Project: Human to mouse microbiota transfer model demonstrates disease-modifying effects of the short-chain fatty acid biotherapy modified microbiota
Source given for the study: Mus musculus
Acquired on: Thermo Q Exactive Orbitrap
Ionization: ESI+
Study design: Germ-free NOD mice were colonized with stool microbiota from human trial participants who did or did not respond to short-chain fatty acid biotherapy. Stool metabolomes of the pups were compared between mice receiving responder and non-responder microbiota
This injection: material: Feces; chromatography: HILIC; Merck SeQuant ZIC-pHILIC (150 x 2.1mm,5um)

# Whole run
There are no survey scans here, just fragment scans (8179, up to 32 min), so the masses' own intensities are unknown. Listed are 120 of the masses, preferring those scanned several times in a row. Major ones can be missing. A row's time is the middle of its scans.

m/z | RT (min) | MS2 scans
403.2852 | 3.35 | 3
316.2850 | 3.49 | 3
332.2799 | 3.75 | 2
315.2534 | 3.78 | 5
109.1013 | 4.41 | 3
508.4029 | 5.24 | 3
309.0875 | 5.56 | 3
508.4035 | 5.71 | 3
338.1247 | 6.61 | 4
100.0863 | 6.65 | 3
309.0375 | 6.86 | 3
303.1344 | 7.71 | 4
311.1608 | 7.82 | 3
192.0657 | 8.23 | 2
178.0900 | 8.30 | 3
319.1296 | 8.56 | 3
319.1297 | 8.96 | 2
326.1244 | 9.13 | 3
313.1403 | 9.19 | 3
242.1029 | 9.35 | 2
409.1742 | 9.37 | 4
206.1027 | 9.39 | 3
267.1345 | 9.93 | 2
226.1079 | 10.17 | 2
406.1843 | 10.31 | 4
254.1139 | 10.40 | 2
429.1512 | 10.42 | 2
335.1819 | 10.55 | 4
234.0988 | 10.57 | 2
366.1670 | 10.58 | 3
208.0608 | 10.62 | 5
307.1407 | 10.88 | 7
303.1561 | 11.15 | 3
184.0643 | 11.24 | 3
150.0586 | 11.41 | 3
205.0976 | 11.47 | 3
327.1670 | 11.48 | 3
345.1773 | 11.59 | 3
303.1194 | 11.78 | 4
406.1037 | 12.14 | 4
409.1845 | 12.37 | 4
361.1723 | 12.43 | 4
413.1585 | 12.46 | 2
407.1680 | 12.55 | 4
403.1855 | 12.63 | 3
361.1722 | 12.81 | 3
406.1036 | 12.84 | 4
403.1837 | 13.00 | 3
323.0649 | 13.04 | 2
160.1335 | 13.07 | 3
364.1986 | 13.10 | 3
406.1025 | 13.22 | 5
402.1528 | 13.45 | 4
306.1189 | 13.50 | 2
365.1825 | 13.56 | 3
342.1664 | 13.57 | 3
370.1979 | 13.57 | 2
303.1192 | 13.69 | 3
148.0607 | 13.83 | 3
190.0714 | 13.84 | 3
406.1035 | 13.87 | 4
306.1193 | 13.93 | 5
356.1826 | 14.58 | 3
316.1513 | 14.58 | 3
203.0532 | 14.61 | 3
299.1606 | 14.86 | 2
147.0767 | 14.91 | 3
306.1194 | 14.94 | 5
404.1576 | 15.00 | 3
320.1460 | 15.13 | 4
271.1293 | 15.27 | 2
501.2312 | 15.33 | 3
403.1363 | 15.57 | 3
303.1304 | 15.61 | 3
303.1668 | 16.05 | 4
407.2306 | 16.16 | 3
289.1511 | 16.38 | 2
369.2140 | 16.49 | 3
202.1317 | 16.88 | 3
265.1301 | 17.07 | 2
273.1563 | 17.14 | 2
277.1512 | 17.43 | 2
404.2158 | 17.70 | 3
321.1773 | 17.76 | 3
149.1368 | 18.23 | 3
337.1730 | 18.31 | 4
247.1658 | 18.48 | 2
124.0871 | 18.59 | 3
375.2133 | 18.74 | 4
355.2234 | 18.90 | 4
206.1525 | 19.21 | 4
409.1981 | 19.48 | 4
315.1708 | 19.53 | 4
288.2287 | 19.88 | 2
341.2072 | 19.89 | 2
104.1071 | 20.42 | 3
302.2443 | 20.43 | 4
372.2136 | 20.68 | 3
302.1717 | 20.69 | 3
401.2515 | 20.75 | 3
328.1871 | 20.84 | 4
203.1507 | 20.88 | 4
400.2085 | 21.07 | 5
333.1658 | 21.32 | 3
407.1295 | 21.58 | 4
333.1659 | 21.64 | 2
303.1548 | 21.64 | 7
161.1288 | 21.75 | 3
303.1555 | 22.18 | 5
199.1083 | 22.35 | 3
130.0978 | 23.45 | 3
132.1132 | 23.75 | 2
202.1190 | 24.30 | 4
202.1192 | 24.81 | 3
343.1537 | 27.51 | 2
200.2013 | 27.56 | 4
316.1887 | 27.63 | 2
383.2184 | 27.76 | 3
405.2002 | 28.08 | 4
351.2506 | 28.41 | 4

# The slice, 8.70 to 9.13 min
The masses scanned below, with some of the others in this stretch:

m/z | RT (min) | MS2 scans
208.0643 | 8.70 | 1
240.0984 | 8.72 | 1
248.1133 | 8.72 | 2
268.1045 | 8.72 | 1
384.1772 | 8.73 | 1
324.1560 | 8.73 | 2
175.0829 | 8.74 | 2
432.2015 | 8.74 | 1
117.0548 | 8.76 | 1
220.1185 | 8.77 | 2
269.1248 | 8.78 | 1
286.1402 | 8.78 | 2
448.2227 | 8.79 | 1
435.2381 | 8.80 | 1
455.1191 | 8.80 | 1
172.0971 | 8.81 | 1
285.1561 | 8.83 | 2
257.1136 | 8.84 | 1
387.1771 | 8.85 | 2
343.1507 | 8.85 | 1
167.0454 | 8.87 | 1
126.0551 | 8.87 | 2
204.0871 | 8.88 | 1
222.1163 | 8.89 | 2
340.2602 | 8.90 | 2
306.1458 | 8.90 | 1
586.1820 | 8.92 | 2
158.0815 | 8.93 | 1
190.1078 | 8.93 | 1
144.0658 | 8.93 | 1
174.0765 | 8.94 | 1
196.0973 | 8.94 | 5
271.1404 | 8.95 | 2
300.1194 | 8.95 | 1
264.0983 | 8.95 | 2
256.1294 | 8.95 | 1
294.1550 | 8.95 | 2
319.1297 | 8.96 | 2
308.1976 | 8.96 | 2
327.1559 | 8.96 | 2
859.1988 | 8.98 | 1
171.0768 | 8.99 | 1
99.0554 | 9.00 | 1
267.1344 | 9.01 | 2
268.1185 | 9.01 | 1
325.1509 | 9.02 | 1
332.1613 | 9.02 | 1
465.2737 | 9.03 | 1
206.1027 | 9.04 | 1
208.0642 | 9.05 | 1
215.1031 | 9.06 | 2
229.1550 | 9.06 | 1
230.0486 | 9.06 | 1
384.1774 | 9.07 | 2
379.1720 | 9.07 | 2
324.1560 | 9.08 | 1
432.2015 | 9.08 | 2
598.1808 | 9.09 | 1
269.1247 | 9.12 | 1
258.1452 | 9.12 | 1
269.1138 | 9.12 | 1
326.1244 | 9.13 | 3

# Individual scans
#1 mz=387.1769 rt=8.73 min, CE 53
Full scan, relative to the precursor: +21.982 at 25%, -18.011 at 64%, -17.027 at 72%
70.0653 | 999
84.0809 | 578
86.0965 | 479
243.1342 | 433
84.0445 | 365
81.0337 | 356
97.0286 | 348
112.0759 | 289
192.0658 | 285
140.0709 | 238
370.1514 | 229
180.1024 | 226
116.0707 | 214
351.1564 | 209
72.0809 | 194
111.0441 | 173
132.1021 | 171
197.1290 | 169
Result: Level 4: C17H27N2O8+.
Fragment ions: 370.1514 C17H24NO8+ (NH3 lost); 351.1564 C17H23N2O6+ (2 H2O lost); 243.1342 C11H19N2O4+; 197.1290 C10H17N2O2+; 192.0658 C10H10NO3+; 180.1024 C10H14NO2+; 140.0709 C7H10NO2+; 132.1021 C6H14NO2+; 116.0707 C5H10NO2+; 112.0759 C6H10NO+; 111.0441 C6H7O2+; 97.0286 C5H5O2+; 86.0965 C5H12N+; 84.0809 C5H10N+; 84.0445 C4H6NO+; 81.0337 C5H5O+; 72.0809 C4H10N+; 70.0653 C4H8N+

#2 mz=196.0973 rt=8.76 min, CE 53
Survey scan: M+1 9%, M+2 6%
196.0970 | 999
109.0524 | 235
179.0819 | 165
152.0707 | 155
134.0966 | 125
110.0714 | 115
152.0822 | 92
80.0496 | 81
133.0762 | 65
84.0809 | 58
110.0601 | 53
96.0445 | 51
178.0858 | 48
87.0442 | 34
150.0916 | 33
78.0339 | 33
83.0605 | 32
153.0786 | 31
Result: Ion formula probably C10H14NO3+. The call may need more than this one scan. Estimated probability 0.81.
Fragment ions: 196.0970 precursor; 178.0858 C10H12NO2+ (H2O lost); 153.0786 C8H11NO2+•; 152.0707 C8H10NO2+ (C2H4O lost); 150.0916 C9H12NO+ (CH2O2 lost); 134.0966 C9H12N+ (CH2O3 lost); 110.0601 C6H8NO+ (C4H6O2 lost); 109.0524 C6H7NO+•; 96.0445 C5H6NO+; 87.0442 C4H7O2+; 84.0809 C5H10N+; 80.0496 C5H6N+; 78.0339 C5H4N+

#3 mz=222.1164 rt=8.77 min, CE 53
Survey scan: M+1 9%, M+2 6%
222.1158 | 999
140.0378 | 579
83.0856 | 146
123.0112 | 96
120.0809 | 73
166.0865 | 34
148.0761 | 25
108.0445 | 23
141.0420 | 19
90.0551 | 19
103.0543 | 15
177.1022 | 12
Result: [M+H]+ of C9H19NO3S; best candidate, uncertain: CAPS, O=S(=O)(O)CCCNC1CCCCC1. Estimated probability 0.67.
Fragment ions: 222.1158 precursor; 140.0378 C3H10NO3S+ (C6H10 lost); 123.0112 C3H7O3S+ (C6H13N lost); 120.0809 C8H10N+; 108.0445 C6H6NO+; 83.0856 C6H11+
Ranked candidates for C9H19NO3S [M+H]+: 67% CAPS, O=S(=O)(O)CCCNC1CCCCC1; 33% something else

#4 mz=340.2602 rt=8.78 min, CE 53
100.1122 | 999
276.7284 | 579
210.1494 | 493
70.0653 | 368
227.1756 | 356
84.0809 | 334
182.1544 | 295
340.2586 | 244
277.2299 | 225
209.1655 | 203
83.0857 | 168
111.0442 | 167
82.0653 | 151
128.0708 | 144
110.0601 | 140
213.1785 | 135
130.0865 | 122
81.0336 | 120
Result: Low-mass fragments fit 130.0865 C6H12NO2+, 128.0708 C6H10NO2+, 111.0442 C6H7O2+, 110.0601 C6H8NO+, 100.1122 C6H14N+, 84.0809 C5H10N+, 83.0857 C6H11+, 82.0653 C5H8N+, 81.0336 C5H5O+, 70.0653 C4H8N+. Possible markers: 84.0809 (lysine or pipecolate immonium), 70.0653 (proline immonium). The spectrum may be mixed.

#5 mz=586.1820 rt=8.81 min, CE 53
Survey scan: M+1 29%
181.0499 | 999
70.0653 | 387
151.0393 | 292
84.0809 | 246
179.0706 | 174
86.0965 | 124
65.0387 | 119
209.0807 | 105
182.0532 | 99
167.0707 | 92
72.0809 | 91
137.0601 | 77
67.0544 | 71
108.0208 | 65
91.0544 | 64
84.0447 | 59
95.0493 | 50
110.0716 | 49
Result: Low-mass fragments fit 167.0707 C9H11O3+, 137.0601 C8H9O2+, 95.0493 C6H7O+, 91.0544 C7H7+, 86.0965 C5H12N+, 84.0809 C5H10N+, 84.0447 C4H6NO+, 72.0809 C4H10N+, 70.0653 C4H8N+, 67.0544 C5H7+, 65.0387 C5H5+. Possible markers: 84.0809 (lysine or pipecolate immonium), 70.0653 (proline immonium).

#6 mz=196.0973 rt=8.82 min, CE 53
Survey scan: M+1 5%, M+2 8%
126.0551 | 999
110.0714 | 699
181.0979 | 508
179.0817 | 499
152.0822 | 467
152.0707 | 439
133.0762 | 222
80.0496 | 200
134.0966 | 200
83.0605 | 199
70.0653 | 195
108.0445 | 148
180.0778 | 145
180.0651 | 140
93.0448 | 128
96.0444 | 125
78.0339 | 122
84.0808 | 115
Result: Low-mass fragments fit 152.0822 C7H10N3O+, 152.0707 C8H10NO2+, 134.0966 C9H12N+, 133.0762 C8H9N2+, 126.0551 C6H8NO2+, 108.0445 C6H6NO+, 96.0444 C5H6NO+, 84.0808 C5H10N+, 80.0496 C5H6N+, 78.0339 C5H4N+, 70.0653 C4H8N+. Possible markers: 70.0653 (proline immonium).

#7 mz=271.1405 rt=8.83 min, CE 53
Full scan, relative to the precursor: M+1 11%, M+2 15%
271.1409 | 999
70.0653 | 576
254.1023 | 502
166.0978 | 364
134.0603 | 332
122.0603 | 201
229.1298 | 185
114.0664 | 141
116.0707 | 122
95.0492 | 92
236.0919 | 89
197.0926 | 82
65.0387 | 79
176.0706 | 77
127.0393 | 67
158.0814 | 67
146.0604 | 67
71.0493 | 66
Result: C11H19N4O4+; most likely C11H18N4O4 as [M+H]+. No structure assigned. Estimated probability 0.93.
Fragment ions: 271.1409 precursor; 229.1298 C9H17N4O3+ (C2H2O lost); 197.0926 C9H13N2O3+ (C2H6N2O lost); 176.0706 C10H10NO2+; 166.0978 C8H12N3O+; 158.0814 C7H12NO3+; 146.0604 C9H8NO+; 134.0603 C8H8NO+; 127.0393 C6H7O3+; 122.0603 C7H8NO+; 116.0707 C5H10NO2+; 114.0664 C4H8N3O+; 95.0492 C6H7O+; 71.0493 C4H7O+; 70.0653 C4H8N+; 65.0387 C5H5+
Ranked candidates for C11H18N4O4 [M+H]+: 15% CC(=O)NC(CCCN=C1NC(=O)C(C)N1)C(=O)O (in silico); 85% something else

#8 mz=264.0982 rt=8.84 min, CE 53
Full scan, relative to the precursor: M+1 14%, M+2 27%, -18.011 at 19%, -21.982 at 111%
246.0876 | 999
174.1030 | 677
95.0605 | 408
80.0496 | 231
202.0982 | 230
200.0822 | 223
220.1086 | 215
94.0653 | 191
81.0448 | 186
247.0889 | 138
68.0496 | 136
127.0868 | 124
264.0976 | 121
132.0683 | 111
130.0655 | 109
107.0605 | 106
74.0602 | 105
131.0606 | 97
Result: C12H14N3O4+; most likely C12H13N3O4 as [M+H]+. No structure assigned. Estimated probability 0.91.
Fragment ions: 264.0976 precursor; 246.0876 C12H12N3O3+ (H2O lost); 220.1086 C11H14N3O2+ (CO2 lost); 202.0982 C11H12N3O+ (CH2O3 lost); 200.0822 C11H10N3O+ (CH2O2 + H2O lost); 174.1030 C10H12N3+ (C2H2O4 lost); 132.0683 C8H8N2+•; 131.0606 C8H7N2+; 130.0655 C9H8N+; 127.0868 C6H11N2O+; 107.0605 C6H7N2+; 95.0605 C5H7N2+; 94.0653 C6H8N+; 81.0448 C4H5N2+; 80.0496 C5H6N+; 74.0602 C3H8NO+; 68.0496 C4H6N+
Ranked candidates for C12H13N3O4 [M+H]+: 15% O=Cc1ccc(CO)n1C(Cc1cnc[nH]1)C(=O)O (in silico); 85% something else

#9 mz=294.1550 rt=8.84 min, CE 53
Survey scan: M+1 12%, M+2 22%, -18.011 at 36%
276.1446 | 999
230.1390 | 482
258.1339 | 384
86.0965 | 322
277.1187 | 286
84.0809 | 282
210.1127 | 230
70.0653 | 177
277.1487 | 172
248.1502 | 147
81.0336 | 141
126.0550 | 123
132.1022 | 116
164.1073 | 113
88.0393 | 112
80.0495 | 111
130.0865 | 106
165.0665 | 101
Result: C12H24NO7+; most likely C12H23NO7 as [M+H]+. No structure assigned. Estimated probability 0.99.
Fragment ions: 276.1446 C12H22NO6+ (H2O lost); 258.1339 C12H20NO5+ (2 H2O lost); 248.1502 C11H22NO5+ (CH2O2 lost); 230.1390 C11H20NO4+ (CH2O2 + H2O lost); 210.1127 C11H16NO3+; 164.1073 C10H14NO+; 132.1022 C6H14NO2+; 130.0865 C6H12NO2+; 126.0550 C6H8NO2+; 88.0393 C3H6NO2+; 86.0965 C5H12N+; 84.0809 C5H10N+; 81.0336 C5H5O+; 80.0495 C5H6N+; 70.0653 C4H8N+
Ranked candidates for C12H23NO7 [M+H]+: 14% CC(C)CC(NC(C=O)C(O)C(O)C(O)CO)C(=O)O; 4% CC(C)(C)C(N)C(=O)OCC(=O)C(O)C(O)C(O)CO; 4% CCC(C)C(NC(C=O)C(O)C(O)C(O)CO)C(=O)O (in silico); 78% something else

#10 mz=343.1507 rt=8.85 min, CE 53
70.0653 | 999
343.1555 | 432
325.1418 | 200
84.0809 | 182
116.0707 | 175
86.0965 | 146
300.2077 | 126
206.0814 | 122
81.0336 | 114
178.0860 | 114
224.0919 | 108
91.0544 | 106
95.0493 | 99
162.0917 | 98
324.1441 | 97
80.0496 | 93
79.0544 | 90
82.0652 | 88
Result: Ion formula probably C15H23N2O7+. The call may need more than this one scan. Estimated probability 0.77. The spectrum may be mixed.
Fragment ions: 224.0919 C11H14NO4+; 206.0814 C11H12NO3+; 178.0860 C10H12NO2+; 162.0917 C10H12NO+; 116.0707 C5H10NO2+; 95.0493 C6H7O+; 91.0544 C7H7+; 86.0965 C5H12N+; 84.0809 C5H10N+; 82.0652 C5H8N+; 81.0336 C5H5O+; 80.0496 C5H6N+; 79.0544 C6H7+; 70.0653 C4H8N+

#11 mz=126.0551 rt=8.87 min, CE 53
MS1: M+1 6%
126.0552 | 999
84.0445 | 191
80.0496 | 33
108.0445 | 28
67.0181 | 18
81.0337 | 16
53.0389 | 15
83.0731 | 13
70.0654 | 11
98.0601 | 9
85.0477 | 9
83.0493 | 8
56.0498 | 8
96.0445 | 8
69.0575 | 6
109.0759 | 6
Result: The ion is C6H8NO2+. Estimated probability 1.00.
Fragment ions: 126.0552 precursor; 108.0445 C6H6NO+ (H2O lost); 98.0601 C5H8NO+ (CO lost); 96.0445 C5H6NO+ (CH2O lost); 84.0445 C4H6NO+ (C2H2O lost); 83.0493 C5H7O+ (HNCO lost); 81.0337 C5H5O+ (CH3NO lost); 80.0496 C5H6N+ (CH2O2 lost); 70.0654 C4H8N+ (C2O2 lost); 67.0181 C4H3O+ (C2H5NO lost); 56.0498 C3H6N+ (C3H2O2 lost); 53.0389 C4H5+ (C2H3NO2 lost)

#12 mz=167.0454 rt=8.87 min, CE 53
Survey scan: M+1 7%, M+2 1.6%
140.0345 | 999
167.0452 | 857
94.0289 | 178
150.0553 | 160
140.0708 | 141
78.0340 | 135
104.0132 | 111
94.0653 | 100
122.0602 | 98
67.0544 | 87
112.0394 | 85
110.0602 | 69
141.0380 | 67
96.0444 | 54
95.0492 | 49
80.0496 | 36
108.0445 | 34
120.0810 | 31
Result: C7H7N2O3+; most likely C7H6N2O3 as [M+H]+. No structure assigned. Estimated probability 0.95.
Fragment ions: 167.0452 precursor; 140.0345 C6H6NO3+ (HCN lost); 112.0394 C5H6NO2+ (C2HNO lost); 96.0444 C5H6NO+ (C2HNO2 lost); 95.0492 C6H7O+ (CN2O2 lost); 94.0289 C5H4NO+ (C2H3NO2 lost); 78.0340 C5H4N+ (C2H3NO3 lost); 67.0544 C5H7+ (C2N2O3 lost)

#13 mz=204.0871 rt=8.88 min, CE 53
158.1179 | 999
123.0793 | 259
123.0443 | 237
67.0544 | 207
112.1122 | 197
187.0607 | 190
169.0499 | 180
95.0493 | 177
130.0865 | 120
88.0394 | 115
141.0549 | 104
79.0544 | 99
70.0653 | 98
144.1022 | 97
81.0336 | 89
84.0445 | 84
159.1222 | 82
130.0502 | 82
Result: Ion formula probably C8H14NO5+. Estimated probability 0.86. The spectrum may be mixed.
Fragment ions: 187.0607 C8H11O5+ (NH3 lost); 169.0499 C8H9O4+ (H2O + NH3 lost); 141.0549 C7H9O3+ (CH5NO2 lost); 130.0865 C6H12NO2+ (C2H2O3 lost); 130.0502 C5H8NO3+ (C3H6O2 lost); 123.0443 C7H7O2+; 95.0493 C6H7O+; 88.0394 C3H6NO2+; 84.0445 C4H6NO+; 81.0336 C5H5O+; 79.0544 C6H7+; 70.0653 C4H8N+; 67.0544 C5H7+

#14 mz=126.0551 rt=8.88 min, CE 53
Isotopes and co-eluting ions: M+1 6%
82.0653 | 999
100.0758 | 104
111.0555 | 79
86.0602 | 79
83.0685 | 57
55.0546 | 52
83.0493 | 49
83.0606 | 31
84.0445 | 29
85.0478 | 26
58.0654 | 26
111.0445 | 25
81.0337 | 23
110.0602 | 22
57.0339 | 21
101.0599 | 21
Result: The ion is C6H8NO2+. Estimated probability 0.99.
Fragment ions: 83.0493 C5H7O+ (HNCO lost); 82.0653 C5H8N+ (CO2 lost); 55.0546 C4H7+ (C2HNO2 lost)
Ranked candidates: 25% Trimethadione, CN1C(=O)OC(C)(C)C1=O as [M+H-H2O]+; 4% 1-methylpyrrole-2-carboxylic acid, Cn1cccc1C(=O)O as [M+H]+; 71% something else

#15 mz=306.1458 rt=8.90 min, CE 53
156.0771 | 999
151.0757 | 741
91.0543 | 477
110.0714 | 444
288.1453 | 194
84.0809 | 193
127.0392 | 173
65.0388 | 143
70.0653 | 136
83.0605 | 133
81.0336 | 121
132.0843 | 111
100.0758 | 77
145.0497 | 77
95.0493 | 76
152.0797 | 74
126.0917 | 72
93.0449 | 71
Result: C15H20N3O4+; most likely C15H19N3O4 as [M+H]+. No structure assigned. Estimated probability 0.90. The spectrum may be mixed.
Fragment ions: 156.0771 C6H10N3O2+; 151.0757 C9H11O2+; 145.0497 C6H9O4+; 127.0392 C6H7O3+; 126.0917 C7H12NO+; 110.0714 C5H8N3+; 100.0758 C5H10NO+; 95.0493 C6H7O+; 93.0449 C5H5N2+; 91.0543 C7H7+; 84.0809 C5H10N+; 83.0605 C4H7N2+; 81.0336 C5H5O+; 70.0653 C4H8N+; 65.0388 C5H5+
Ranked candidates for C15H19N3O4 [M+H]+: 16% COc1cc(C(C)NC(Cc2cnc[nH]2)C(=O)O)ccc1O (in silico); 84% something else

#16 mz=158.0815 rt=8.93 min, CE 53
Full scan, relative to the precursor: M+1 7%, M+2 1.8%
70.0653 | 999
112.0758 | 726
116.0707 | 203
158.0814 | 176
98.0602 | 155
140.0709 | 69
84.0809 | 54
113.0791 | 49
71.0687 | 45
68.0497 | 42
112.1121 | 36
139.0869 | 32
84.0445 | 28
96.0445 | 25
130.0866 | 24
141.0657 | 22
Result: [M+H]+ of C7H11NO3, probably N-acetylproline, CC(=O)N1CCCC1C(=O)O. Estimated probability 0.81.
Fragment ions: 158.0814 precursor; 140.0709 C7H10NO2+ (H2O lost); 116.0707 C5H10NO2+ (C2H2O lost); 112.0758 C6H10NO+ (CH2O2 lost); 98.0602 C5H8NO+ (C2H4O2 lost); 84.0809 C5H10N+ (C2H2O3 lost); 70.0653 C4H8N+ pyrrolinium (proline/pyrrolidine immonium); 68.0497 C4H6N+ (C3H6O3 lost)
Ranked candidates for C7H11NO3 [M+H]+: 81% N-acetylproline, CC(=O)N1CCCC1C(=O)O; 19% something else

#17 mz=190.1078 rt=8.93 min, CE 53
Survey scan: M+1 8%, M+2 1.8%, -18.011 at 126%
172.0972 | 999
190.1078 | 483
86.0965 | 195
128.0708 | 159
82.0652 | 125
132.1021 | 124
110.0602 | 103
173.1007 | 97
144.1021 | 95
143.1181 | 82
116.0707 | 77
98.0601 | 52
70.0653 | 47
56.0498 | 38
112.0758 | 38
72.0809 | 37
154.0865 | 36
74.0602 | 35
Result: The ion is C8H16NO4+. Estimated probability 1.00.
Fragment ions: 190.1078 precursor; 172.0972 C8H14NO3+ (H2O lost); 144.1021 C7H14NO2+ (CH2O2 lost); 132.1021 C6H14NO2+ (C2H2O2 lost); 128.0708 C6H10NO2+ (C2H6O2 lost); 116.0707 C5H10NO2+ (C3H6O2 lost); 110.0602 C6H8NO+; 98.0601 C5H8NO+ (C3H8O3 lost); 86.0965 C5H12N+; 82.0652 C5H8N+; 70.0653 C4H8N+

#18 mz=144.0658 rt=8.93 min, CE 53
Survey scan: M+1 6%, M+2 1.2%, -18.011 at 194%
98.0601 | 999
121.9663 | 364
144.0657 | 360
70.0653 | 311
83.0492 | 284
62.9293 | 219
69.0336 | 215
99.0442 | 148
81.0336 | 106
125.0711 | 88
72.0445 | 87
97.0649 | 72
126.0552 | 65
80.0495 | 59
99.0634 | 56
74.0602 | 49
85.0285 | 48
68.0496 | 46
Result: The ion is C6H10NO3+. Estimated probability 1.00.
Fragment ions: 144.0657 precursor; 126.0552 C6H8NO2+ (H2O lost); 99.0442 C5H7O2+ (CH3NO lost); 98.0601 C5H8NO+ (CH2O2 lost); 85.0285 C4H5O2+ (C2H5NO lost); 83.0492 C5H7O+ (CH3NO2 lost); 81.0336 C5H5O+ (CH5NO2 lost); 80.0495 C5H6N+ (CH2O2 + H2O lost); 74.0602 C3H8NO+ (C3H2O2 lost); 72.0445 C3H6NO+ (C3H4O2 lost); 70.0653 C4H8N+ (C2H2O3 lost); 69.0336 C4H5O+ (C2H5NO2 lost); 68.0496 C4H6N+ (C2H4O3 lost)

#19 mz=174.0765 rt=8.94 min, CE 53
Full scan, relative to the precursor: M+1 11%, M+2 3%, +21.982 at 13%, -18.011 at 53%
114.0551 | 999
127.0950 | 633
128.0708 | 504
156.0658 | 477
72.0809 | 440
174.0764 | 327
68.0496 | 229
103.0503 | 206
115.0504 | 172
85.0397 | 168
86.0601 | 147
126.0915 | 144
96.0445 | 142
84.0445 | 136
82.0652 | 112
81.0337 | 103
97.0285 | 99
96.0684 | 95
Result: The ion is C7H12NO4+. Estimated probability 0.99.
Fragment ions: 174.0764 precursor; 156.0658 C7H10NO3+ (H2O lost); 128.0708 C6H10NO2+ (CH2O2 lost); 114.0551 C5H8NO2+ (C2H4O2 lost); 97.0285 C5H5O2+ (C2H7NO2 lost); 96.0445 C5H6NO+ (C2H6O3 lost); 86.0601 C4H8NO+ (C3H4O3 lost); 84.0445 C4H6NO+ (C3H6O3 lost); 82.0652 C5H8N+ (C2H4O4 lost); 81.0337 C5H5O+ (C2H7NO3 lost); 72.0809 C4H10N+; 68.0496 C4H6N+

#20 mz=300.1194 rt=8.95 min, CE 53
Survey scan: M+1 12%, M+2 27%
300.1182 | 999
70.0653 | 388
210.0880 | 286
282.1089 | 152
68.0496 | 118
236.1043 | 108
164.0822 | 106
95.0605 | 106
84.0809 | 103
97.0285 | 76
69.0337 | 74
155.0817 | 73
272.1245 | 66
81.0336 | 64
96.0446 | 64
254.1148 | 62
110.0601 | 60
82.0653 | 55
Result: Ion formula probably C12H18N3O6+. Estimated probability 0.83.
Fragment ions: 300.1182 precursor; 282.1089 C12H16N3O5+ (H2O lost); 272.1245 C11H18N3O5+ (CO lost); 254.1148 C11H16N3O4+ (CH2O2 lost); 236.1043 C11H14N3O3+ (CH2O2 + H2O lost); 210.0880 C9H12N3O3+ (C3H6O3 lost); 164.0822 C8H10N3O+; 155.0817 C7H11N2O2+; 110.0601 C6H8NO+; 97.0285 C5H5O2+; 96.0446 C5H6NO+; 95.0605 C5H7N2+; 84.0809 C5H10N+; 82.0653 C5H8N+; 81.0336 C5H5O+; 70.0653 C4H8N+; 69.0337 C4H5O+; 68.0496 C4H6N+

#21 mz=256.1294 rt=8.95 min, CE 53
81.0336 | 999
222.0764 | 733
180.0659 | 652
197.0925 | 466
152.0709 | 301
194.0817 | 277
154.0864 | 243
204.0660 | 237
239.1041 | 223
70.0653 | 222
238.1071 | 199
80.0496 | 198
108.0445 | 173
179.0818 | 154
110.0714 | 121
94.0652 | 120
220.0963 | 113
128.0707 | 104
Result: Ion formula probably C11H18N3O4+. Estimated probability 0.57. The spectrum may be mixed.
Fragment ions: 197.0925 C9H13N2O3+ (C2H5NO lost); 194.0817 C10H12NO3+ (CH6N2O lost); 180.0659 C9H10NO3+ (C2H8N2O lost); 179.0818 C9H11N2O2+ (C2H7NO2 lost); 154.0864 C8H12NO2+; 152.0709 C8H10NO2+; 128.0707 C6H10NO2+; 110.0714 C5H8N3+; 108.0445 C6H6NO+; 94.0652 C6H8N+; 81.0336 C5H5O+; 80.0496 C5H6N+; 70.0653 C4H8N+

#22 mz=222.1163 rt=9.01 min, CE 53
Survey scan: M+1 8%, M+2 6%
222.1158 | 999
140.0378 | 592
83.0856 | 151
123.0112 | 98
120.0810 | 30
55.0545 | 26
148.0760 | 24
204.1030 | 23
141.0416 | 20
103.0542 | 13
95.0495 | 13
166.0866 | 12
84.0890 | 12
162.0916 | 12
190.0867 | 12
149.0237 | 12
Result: [M+H]+ of C9H19NO3S; best candidate, uncertain: CAPS, O=S(=O)(O)CCCNC1CCCCC1. Estimated probability 0.69.
Fragment ions: 222.1158 precursor; 140.0378 C3H10NO3S+ (C6H10 lost); 123.0112 C3H7O3S+ (C6H13N lost); 120.0810 C8H10N+; 83.0856 C6H11+; 55.0545 C4H7+
Ranked candidates for C9H19NO3S [M+H]+: 69% CAPS, O=S(=O)(O)CCCNC1CCCCC1; 31% something else

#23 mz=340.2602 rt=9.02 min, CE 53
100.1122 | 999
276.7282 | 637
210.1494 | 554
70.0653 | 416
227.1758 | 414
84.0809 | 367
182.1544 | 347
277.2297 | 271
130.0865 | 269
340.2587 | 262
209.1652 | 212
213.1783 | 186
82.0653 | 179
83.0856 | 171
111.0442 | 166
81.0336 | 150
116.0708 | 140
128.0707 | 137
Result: Low-mass fragments fit 130.0865 C6H12NO2+, 128.0707 C6H10NO2+, 116.0708 C5H10NO2+, 111.0442 C6H7O2+, 100.1122 C6H14N+, 84.0809 C5H10N+, 83.0856 C6H11+, 82.0653 C5H8N+, 81.0336 C5H5O+, 70.0653 C4H8N+. Possible markers: 84.0809 (lysine or pipecolate immonium), 70.0653 (proline immonium). The spectrum may be mixed.

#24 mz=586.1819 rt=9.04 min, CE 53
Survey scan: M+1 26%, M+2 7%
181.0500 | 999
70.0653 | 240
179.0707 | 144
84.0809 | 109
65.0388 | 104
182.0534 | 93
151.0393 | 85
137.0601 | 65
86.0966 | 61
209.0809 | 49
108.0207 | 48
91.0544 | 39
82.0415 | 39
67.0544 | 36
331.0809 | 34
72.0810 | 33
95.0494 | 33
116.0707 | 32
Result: Low-mass fragments fit 137.0601 C8H9O2+, 86.0966 C5H12N+, 84.0809 C5H10N+, 70.0653 C4H8N+, 65.0388 C5H5+. Possible markers: 70.0653 (proline immonium).

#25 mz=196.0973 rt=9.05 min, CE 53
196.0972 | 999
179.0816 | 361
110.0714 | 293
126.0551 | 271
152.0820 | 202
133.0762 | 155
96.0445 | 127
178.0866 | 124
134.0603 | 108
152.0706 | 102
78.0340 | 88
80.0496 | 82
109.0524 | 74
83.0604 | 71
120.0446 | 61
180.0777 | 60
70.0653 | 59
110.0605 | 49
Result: Ion formula probably C10H14NO3+. The call may need more than this one scan. Estimated probability 0.82.
Fragment ions: 196.0972 precursor; 180.0777 C10H12O3+•; 178.0866 C10H12NO2+ (H2O lost); 152.0706 C8H10NO2+ (C2H4O lost); 134.0603 C8H8NO+ (C2H6O2 lost); 126.0551 C6H8NO2+ (C4H6O lost); 120.0446 C7H6NO+ (C3H8O2 lost); 110.0605 C6H8NO+ (C4H6O2 lost); 109.0524 C6H7NO+•; 96.0445 C5H6NO+; 80.0496 C5H6N+; 78.0340 C5H4N+; 70.0653 C4H8N+

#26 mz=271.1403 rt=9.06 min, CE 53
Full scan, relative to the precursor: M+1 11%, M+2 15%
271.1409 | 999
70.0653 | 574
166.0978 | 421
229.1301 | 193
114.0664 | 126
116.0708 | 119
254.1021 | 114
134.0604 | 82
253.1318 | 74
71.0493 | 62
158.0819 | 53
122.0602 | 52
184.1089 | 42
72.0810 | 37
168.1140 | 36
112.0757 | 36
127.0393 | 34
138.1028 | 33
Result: C11H19N4O4+; most likely C11H18N4O4 as [M+H]+. No structure assigned. Estimated probability 0.95. Class: Carboxylic acids and derivatives.
Fragment ions: 271.1409 precursor; 229.1301 C9H17N4O3+ (C2H2O lost); 184.1089 C8H14N3O2+ (C3H5NO2 lost); 168.1140 C8H14N3O+; 166.0978 C8H12N3O+; 158.0819 C7H12NO3+; 138.1028 C7H12N3+; 134.0604 C8H8NO+; 127.0393 C6H7O3+; 122.0602 C7H8NO+; 116.0708 C5H10NO2+; 114.0664 C4H8N3O+; 112.0757 C6H10NO+; 72.0810 C4H10N+; 71.0493 C4H7O+; 70.0653 C4H8N+
Ranked candidates for C11H18N4O4 [M+H]+: 16% CC(=O)NC(CCCN=C1NC(=O)C(C)N1)C(=O)O (in silico); 84% something else

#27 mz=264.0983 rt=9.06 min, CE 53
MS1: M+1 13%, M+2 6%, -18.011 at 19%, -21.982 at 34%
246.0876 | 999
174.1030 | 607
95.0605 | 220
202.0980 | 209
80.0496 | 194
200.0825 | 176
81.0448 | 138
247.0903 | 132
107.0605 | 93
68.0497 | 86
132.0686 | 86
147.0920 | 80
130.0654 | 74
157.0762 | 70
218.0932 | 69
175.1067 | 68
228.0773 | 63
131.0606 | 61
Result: C12H14N3O4+; most likely C12H13N3O4 as [M+H]+. No structure assigned. Estimated probability 0.94.
Fragment ions: 246.0876 C12H12N3O3+ (H2O lost); 228.0773 C12H10N3O2+ (2 H2O lost); 218.0932 C11H12N3O2+ (CH2O2 lost); 202.0980 C11H12N3O+ (CH2O3 lost); 200.0825 C11H10N3O+ (CH2O2 + H2O lost); 174.1030 C10H12N3+ (C2H2O4 lost); 157.0762 C10H9N2+; 147.0920 C9H11N2+; 131.0606 C8H7N2+; 130.0654 C9H8N+; 107.0605 C6H7N2+; 95.0605 C5H7N2+; 81.0448 C4H5N2+; 80.0496 C5H6N+; 68.0497 C4H6N+
Ranked candidates for C12H13N3O4 [M+H]+: 15% O=Cc1ccc(CO)n1C(Cc1cnc[nH]1)C(=O)O (in silico); 85% something else

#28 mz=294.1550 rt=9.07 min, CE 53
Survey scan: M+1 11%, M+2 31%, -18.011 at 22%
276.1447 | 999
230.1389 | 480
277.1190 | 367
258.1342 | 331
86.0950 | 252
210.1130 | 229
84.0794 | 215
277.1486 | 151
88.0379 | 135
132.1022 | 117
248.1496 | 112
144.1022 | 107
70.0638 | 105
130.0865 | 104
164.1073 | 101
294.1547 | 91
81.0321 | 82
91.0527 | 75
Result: The ion is C12H24NO7+. Estimated probability 0.98.
Fragment ions: 294.1547 precursor; 276.1447 C12H22NO6+ (H2O lost); 258.1342 C12H20NO5+ (2 H2O lost); 248.1496 C11H22NO5+ (CH2O2 lost); 230.1389 C11H20NO4+ (CH2O2 + H2O lost); 210.1130 C11H16NO3+; 164.1073 C10H14NO+; 144.1022 C7H14NO2+; 132.1022 C6H14NO2+; 130.0865 C6H12NO2+

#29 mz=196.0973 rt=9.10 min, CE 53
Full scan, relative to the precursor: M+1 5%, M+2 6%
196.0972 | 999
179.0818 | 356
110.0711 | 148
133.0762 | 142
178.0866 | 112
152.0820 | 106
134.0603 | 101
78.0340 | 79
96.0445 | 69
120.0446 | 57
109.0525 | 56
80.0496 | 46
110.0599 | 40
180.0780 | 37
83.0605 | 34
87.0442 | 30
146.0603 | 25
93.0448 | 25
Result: Ion formula probably C10H14NO3+. The call may need more than this one scan.

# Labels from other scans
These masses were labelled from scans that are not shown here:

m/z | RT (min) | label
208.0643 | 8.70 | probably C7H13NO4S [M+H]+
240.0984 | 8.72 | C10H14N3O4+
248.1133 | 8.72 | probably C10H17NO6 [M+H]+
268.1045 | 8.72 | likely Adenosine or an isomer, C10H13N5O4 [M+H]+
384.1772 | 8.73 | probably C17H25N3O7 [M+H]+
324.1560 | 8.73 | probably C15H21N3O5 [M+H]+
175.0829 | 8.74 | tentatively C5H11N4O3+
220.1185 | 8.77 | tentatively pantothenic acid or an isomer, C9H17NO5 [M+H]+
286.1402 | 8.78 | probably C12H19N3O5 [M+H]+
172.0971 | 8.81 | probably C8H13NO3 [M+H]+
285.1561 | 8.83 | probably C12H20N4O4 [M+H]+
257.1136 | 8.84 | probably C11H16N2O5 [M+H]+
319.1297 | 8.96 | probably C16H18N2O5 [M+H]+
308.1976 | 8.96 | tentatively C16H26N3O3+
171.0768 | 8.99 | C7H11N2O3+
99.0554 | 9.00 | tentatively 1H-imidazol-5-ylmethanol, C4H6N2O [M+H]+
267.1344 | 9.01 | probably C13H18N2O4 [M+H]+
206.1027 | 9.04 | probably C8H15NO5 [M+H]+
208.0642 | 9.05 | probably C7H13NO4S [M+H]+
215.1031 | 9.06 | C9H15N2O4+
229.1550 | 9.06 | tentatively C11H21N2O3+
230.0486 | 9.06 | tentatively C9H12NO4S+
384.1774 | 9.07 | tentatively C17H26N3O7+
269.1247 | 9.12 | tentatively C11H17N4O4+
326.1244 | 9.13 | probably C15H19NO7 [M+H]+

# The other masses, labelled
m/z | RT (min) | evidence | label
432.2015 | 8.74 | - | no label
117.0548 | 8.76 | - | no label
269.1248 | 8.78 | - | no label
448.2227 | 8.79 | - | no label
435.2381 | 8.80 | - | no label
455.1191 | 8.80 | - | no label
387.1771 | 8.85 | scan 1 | C17H27N2O8+
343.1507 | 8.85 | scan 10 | tentatively C15H23N2O7+ (the spectrum may be mixed)
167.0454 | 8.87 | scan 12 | probably C7H6N2O3 [M+H]+
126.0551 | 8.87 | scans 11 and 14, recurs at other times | C6H8NO2+ (perhaps background, or a peak's tail)
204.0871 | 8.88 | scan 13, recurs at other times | tentatively C8H14NO5+ (the spectrum may be mixed) (perhaps background, or a peak's tail)
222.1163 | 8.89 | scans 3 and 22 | tentatively CAPS, C9H19NO3S [M+H]+, usually a lab contaminant
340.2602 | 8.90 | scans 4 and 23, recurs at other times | no label (perhaps background, or a peak's tail)
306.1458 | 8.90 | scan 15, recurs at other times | probably C15H19N3O4 [M+H]+ (the spectrum may be mixed) (perhaps background, or a peak's tail)
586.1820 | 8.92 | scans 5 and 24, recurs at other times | no label (perhaps background, or a peak's tail)
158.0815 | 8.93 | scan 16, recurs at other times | likely N-acetylproline, C7H11NO3 [M+H]+ (perhaps background, or a peak's tail)
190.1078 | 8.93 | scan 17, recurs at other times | C8H16NO4+ (perhaps background, or a peak's tail)
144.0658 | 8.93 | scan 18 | C6H10NO3+
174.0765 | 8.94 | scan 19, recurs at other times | C7H12NO4+ (perhaps background, or a peak's tail)
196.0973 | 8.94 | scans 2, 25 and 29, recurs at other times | tentatively C10H14NO3+ (perhaps background, or a peak's tail)
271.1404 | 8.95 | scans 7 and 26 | probably C11H18N4O4 [M+H]+
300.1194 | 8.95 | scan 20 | tentatively C12H18N3O6+
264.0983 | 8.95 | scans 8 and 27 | probably C12H13N3O4 [M+H]+
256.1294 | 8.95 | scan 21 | tentatively C11H18N3O4+ (the spectrum may be mixed)
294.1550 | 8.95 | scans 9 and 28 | probably C12H23NO7 [M+H]+
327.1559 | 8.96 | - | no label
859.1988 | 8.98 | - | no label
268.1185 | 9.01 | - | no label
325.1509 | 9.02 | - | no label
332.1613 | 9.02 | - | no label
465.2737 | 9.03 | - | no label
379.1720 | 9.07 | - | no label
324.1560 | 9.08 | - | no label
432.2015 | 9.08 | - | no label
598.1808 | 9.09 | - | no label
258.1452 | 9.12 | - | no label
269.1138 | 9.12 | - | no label